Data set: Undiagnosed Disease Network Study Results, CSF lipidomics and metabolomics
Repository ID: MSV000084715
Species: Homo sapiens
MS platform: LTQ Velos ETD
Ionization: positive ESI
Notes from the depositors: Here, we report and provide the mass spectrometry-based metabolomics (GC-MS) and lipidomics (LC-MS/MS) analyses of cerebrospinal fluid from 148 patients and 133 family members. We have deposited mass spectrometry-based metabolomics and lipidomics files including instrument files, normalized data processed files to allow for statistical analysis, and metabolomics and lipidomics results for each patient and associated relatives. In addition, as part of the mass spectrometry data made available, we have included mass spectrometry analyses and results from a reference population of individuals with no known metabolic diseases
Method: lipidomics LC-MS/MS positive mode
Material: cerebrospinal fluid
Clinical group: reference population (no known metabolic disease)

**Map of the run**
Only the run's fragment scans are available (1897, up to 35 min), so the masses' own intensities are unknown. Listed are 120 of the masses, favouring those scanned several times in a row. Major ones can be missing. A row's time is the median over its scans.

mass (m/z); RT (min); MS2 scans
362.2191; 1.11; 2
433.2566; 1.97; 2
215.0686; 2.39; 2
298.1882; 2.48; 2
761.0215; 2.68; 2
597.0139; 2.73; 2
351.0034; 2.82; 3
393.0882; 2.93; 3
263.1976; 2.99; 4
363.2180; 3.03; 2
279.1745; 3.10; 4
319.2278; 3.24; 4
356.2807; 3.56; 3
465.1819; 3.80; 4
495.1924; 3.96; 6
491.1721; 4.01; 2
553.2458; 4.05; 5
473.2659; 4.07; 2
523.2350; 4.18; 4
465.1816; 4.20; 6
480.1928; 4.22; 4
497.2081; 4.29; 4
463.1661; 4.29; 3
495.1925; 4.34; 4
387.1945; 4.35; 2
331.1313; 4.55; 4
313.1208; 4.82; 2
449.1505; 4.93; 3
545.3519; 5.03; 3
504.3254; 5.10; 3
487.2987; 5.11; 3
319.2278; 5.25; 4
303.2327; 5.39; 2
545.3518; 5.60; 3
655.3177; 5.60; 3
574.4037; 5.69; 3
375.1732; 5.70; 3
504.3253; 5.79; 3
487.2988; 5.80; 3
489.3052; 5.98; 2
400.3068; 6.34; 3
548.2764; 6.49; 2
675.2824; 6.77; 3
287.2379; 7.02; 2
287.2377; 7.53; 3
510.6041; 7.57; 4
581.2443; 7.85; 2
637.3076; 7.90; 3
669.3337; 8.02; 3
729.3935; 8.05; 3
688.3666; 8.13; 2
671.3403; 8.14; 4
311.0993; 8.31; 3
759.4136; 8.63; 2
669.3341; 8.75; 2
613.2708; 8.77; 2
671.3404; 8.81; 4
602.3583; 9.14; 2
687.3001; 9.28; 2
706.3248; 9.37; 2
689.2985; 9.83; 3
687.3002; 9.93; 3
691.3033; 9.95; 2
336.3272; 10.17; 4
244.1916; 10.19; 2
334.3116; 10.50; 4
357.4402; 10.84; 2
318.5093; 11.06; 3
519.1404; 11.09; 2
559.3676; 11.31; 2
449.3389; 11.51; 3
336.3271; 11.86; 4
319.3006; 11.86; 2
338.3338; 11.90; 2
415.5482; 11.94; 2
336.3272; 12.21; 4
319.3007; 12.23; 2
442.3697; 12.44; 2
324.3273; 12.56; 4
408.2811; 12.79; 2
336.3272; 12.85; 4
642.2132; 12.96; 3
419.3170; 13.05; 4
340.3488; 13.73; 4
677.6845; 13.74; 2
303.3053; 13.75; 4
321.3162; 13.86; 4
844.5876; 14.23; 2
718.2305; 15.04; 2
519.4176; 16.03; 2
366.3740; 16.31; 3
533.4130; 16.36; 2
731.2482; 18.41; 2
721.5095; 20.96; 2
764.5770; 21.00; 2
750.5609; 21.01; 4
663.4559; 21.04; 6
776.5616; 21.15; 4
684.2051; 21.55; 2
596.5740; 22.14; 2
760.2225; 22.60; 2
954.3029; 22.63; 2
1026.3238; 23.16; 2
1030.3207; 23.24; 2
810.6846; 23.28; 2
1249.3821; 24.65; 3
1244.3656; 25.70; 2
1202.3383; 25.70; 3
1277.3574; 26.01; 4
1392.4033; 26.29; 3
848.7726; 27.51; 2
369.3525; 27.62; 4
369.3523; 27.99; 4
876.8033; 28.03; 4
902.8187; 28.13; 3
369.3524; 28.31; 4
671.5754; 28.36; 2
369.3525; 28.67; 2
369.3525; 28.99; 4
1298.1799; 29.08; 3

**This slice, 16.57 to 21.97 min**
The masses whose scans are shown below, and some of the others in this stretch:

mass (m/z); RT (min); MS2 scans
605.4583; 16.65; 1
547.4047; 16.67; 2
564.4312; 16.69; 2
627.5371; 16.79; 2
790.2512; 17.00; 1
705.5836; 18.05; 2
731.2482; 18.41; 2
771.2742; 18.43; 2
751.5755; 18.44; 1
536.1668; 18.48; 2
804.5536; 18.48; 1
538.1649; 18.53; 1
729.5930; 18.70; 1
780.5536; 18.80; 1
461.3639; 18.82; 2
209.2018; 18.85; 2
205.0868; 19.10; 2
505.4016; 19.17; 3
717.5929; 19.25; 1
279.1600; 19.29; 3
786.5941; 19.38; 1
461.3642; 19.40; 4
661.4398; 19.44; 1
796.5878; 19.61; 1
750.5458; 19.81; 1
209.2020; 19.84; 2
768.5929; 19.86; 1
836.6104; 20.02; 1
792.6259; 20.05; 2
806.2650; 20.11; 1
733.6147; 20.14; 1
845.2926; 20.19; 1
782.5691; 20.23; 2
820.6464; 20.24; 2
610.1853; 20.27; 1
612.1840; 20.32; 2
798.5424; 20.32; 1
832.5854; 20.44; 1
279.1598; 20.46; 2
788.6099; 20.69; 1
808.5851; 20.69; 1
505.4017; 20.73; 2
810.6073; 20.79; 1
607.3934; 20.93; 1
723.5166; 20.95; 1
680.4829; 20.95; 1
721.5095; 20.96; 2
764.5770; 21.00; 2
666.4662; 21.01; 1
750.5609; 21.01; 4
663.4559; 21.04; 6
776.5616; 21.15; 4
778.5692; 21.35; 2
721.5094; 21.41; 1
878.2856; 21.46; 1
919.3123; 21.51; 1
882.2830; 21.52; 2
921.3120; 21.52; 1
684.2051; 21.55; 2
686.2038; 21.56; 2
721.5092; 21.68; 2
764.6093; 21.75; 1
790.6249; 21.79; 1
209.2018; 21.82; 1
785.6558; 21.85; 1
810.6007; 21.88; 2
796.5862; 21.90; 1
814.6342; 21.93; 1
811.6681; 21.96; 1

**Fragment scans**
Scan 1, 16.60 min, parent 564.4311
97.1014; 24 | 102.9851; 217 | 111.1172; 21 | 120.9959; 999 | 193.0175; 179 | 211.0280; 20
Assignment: Ion C30H62NO6S+, likely [M+NH4]+ of C30H58O6S; structure open.
Peaks: 193.0175 = C6H9O5S+; 120.9959 = C3H5O3S+; 102.9851 = C3H3O2S+
Candidates for C30H58O6S [M+NH4]+, with the chance of each: 46% Propanoic acid, 3,3'-sulfonylbis-, didodecyl ester, CCCCCCCCCCCCOC(=O)CCS(=O)(=O)CCC(=O)OCCCCCCCCCCCC; 54% not listed

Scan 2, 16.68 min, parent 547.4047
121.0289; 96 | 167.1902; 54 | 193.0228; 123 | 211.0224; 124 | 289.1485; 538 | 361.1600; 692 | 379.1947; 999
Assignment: Appears at about the same time as scan 1, and the two masses fit one molecule, C30H58O6S, as [M+NH4]+ there and [M+H]+ here. So this ion is probably C30H59O6S+.

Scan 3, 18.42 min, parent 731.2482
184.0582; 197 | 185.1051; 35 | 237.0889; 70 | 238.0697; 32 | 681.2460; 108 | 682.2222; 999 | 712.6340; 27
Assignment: Candidate ion formulas, none certain: C26H43N4O20+, score 0.13.

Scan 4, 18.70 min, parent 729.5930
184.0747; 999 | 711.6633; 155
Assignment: Ion C41H82N2O6P+, likely [M+H]+ of C41H81N2O6P; structure open. Likely class: Sphingolipids.
Peaks: 184.0747 = C5H15NO4P+

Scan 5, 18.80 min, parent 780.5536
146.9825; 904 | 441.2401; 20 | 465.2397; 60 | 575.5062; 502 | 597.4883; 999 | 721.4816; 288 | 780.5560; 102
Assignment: Ion C42H80NNaO8P+, likely [M+Na]+ of C42H80NO8P; structure open. Likely class: Glycerophospholipids.
Peaks: 780.5560 = C42H80NNaO8P+ precursor; 721.4816 = C39H71NaO8P+; 465.2397 = C23H39NaO6P+; 146.9825 = C2H5NaO4P+

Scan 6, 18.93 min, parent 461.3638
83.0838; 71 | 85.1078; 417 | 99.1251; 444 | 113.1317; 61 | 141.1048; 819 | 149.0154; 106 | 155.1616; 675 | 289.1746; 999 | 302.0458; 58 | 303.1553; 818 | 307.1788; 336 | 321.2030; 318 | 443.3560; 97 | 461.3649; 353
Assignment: Composition C29H49O4+; not identified further. A better scan would help confirm this. Some main peaks are unassigned, so the spectrum may be mixed.

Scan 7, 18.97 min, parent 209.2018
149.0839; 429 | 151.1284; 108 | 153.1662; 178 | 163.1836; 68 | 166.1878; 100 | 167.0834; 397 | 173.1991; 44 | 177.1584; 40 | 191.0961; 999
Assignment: Composition C13H25N2+; not identified further. A better scan would help confirm this.

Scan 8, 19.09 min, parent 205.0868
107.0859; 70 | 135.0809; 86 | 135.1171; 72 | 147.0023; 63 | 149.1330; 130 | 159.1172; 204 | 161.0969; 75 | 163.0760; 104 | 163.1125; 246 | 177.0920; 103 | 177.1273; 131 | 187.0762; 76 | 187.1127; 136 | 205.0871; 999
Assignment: Ion formula probably C12H13O3+. A better scan would help confirm this.

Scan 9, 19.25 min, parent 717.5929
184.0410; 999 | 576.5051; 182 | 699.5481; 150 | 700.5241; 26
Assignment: Ion formula probably C40H82N2O6P+. A better scan would help confirm this.

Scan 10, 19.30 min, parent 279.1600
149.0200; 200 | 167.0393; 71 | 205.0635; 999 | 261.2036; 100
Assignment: Composition C16H23O4+; not identified further. A better scan would help confirm this. Some main peaks are unassigned, so the spectrum may be mixed.

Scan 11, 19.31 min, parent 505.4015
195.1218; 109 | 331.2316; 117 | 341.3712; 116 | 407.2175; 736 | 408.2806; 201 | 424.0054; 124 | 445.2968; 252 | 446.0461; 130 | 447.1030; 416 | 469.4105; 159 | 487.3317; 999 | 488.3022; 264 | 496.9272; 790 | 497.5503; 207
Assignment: Ion formula probably C30H53N2O4+. A better scan would help confirm this.

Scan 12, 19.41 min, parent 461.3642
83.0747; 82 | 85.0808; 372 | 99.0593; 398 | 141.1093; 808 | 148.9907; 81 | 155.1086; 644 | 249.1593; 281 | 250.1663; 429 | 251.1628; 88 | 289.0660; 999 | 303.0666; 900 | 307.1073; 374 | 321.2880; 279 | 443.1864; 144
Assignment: Composition C29H49O4+; not identified further. A better scan would help confirm this. Some main peaks are unassigned, so the spectrum may be mixed.

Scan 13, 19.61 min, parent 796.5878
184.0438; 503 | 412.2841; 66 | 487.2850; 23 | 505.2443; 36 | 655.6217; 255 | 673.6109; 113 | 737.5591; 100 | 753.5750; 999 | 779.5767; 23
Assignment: Composition C45H83NO8P+; not identified further. A better scan would help confirm this.

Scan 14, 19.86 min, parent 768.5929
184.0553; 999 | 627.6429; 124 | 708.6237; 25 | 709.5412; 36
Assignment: Ion formula probably C44H83NO7P+. Some main peaks are unassigned, so the spectrum may be mixed.

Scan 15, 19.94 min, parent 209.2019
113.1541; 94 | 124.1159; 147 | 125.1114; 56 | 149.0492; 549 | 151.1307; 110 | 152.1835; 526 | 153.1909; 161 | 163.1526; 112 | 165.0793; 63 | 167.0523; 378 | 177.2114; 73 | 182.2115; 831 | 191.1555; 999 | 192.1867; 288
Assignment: Composition C13H25N2+; not identified further. A better scan would help confirm this.

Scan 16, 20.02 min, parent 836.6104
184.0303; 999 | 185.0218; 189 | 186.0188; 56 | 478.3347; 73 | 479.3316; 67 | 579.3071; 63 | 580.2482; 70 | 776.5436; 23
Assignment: Ion formula probably C48H85NO8P+. The selected precursor is its M+2 isotope peak.

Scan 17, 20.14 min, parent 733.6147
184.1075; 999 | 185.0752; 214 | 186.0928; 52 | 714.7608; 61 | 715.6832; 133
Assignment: Ion formula probably C42H86O7P+. A better scan would help confirm this. Some main peaks are unassigned, so the spectrum may be mixed.

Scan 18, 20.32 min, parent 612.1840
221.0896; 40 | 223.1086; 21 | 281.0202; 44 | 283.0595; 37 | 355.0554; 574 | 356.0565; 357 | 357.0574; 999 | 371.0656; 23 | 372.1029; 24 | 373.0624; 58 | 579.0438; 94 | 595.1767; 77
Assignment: Likely siloxane background ion. A better scan would help confirm this.

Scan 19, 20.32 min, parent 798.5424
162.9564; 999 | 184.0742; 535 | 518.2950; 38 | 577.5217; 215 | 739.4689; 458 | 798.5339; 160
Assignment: Ion C42H82KNO8P+, likely [M+K]+ of C42H82NO8P; structure open. Likely class: Glycerophospholipids.
Peaks: 739.4689 = C39H73KO8P+; 577.5217 = C37H69O4+; 162.9564 = C2H5KO4P+

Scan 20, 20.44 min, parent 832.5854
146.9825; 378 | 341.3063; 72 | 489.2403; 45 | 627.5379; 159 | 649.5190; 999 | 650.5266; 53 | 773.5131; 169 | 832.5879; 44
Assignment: Tentatively the lipid PC 38:4 (C46H84NO8P, [M+Na]+).
Peaks: 832.5879 = C46H84NNaO8P+ precursor; 773.5131 = C43H75NaO8P+; 489.2403 = C25H39NaO6P+; 341.3063 = C21H41O3+; 146.9825 = C2H5NaO4P+

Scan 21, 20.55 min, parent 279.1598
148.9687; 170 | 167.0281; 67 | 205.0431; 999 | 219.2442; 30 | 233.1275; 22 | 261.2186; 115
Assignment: Composition C16H23O4+; not identified further. A better scan would help confirm this. Some main peaks are unassigned, so the spectrum may be mixed.

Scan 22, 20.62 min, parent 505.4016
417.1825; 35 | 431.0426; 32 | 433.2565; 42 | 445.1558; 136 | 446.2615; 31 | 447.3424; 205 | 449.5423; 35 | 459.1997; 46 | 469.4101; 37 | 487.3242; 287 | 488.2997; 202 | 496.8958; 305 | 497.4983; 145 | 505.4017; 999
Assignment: Ion formula probably C30H53N2O4+. A better scan would help confirm this.

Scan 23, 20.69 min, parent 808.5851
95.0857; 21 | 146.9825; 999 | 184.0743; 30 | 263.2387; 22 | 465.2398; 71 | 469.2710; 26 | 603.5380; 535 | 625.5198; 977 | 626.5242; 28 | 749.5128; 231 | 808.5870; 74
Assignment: Composition C44H84NNaO8P+; not identified further. Likely class: Glycerophospholipids.
Peaks: 808.5870 = C44H84NNaO8P+ precursor; 749.5128 = C41H75NaO8P+; 603.5380 = C39H71O4+; 465.2398 = C23H39NaO6P+; 146.9825 = C2H5NaO4P+

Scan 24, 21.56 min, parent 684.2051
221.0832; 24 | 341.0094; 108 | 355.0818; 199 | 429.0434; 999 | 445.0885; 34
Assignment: Likely siloxane background ion. A better scan would help confirm this.

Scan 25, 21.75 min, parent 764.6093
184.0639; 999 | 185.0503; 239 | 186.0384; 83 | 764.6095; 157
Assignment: Ion formula probably C42H85NO8P+. The selected precursor is its M+2 isotope peak.

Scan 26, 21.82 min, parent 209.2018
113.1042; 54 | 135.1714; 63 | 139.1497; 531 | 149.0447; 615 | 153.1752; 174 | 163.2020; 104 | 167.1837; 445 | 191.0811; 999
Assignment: Composition C13H25N2+; not identified further. A better scan would help confirm this.

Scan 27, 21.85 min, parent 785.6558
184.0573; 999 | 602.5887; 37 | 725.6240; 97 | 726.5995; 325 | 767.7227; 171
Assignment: Ion formula probably C45H90N2O6P+. Some main peaks are unassigned, so the spectrum may be mixed.

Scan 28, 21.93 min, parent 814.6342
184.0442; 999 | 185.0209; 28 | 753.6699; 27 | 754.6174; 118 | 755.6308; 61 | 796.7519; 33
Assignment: Ion C46H89NO8P+, likely [M+H]+ of C46H88NO8P; structure open. Likely class: Glycerophospholipids. A better scan would help confirm this.
Peaks: 754.6174 = C44H85NO6P+

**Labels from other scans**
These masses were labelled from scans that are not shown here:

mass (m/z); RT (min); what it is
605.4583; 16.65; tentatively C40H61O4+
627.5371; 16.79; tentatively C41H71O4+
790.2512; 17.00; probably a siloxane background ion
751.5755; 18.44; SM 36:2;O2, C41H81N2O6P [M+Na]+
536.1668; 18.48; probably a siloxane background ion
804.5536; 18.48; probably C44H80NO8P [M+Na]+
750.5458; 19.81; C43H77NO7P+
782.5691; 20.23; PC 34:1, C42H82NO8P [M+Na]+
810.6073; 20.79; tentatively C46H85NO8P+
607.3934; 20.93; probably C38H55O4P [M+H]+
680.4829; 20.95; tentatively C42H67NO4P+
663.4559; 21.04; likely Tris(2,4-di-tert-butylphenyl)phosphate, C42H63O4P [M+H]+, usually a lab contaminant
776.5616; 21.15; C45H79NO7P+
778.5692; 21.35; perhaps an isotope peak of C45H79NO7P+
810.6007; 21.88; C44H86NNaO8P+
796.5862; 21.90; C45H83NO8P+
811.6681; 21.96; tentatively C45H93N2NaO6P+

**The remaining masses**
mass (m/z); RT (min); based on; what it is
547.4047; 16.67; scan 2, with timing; probably [M+H]+ of the molecule that gives 564.4312 (C30H58O6S)
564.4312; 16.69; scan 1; probably C30H58O6S [M+NH4]+
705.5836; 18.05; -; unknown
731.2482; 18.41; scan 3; unknown
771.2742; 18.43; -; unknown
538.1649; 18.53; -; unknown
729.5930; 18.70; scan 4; probably C41H81N2O6P [M+H]+
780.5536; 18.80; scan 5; probably C42H80NO8P [M+Na]+
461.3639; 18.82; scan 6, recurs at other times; probably C29H49O4+ (the spectrum may be mixed) (perhaps background, or a peak's tail)
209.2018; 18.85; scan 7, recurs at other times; probably C13H25N2+ (perhaps background, or a peak's tail)
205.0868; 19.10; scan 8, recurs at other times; tentatively C12H13O3+ (perhaps background, or a peak's tail)
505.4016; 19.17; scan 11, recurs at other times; tentatively C30H53N2O4+ (perhaps background, or a peak's tail)
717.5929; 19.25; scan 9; tentatively C40H82N2O6P+
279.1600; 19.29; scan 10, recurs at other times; probably C16H23O4+ (the spectrum may be mixed) (perhaps background, or a peak's tail)
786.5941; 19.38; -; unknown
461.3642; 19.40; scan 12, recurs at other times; probably C29H49O4+ (the spectrum may be mixed) (perhaps background, or a peak's tail)
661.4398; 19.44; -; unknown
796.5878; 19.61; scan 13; probably C45H83NO8P+
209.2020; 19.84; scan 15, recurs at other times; probably C13H25N2+ (perhaps background, or a peak's tail)
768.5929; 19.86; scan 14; tentatively C44H83NO7P+ (the spectrum may be mixed)
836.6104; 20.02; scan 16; perhaps an isotope peak of C48H85NO8P+
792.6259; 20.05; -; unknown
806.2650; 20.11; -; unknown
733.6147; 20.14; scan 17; tentatively C42H86O7P+ (the spectrum may be mixed)
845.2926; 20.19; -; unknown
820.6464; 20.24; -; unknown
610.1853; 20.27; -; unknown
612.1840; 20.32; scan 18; probably a siloxane background ion
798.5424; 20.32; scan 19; probably C42H82NO8P [M+K]+
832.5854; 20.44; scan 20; tentatively PC 38:4, C46H84NO8P [M+Na]+
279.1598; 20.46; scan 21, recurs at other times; probably C16H23O4+ (the spectrum may be mixed) (perhaps background, or a peak's tail)
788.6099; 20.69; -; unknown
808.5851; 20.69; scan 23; C44H84NNaO8P+
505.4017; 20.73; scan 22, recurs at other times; tentatively C30H53N2O4+ (perhaps background, or a peak's tail)
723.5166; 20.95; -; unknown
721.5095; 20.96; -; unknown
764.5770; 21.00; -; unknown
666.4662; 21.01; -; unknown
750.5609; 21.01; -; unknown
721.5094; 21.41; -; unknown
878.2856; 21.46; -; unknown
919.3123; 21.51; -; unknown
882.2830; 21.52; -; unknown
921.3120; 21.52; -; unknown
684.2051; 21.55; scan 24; probably a siloxane background ion
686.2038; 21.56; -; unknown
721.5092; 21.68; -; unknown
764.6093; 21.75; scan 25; perhaps an isotope peak of C42H85NO8P+
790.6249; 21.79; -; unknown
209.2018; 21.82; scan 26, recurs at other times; probably C13H25N2+ (perhaps background, or a peak's tail)
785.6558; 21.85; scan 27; tentatively C45H90N2O6P+ (the spectrum may be mixed)
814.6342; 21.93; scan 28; probably C46H88NO8P [M+H]+

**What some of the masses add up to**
- At 16.69 min, 2 masses probably come from one molecule, C30H58O6S: 564.4312 [M+NH4]+ and 547.4047 [M+H]+.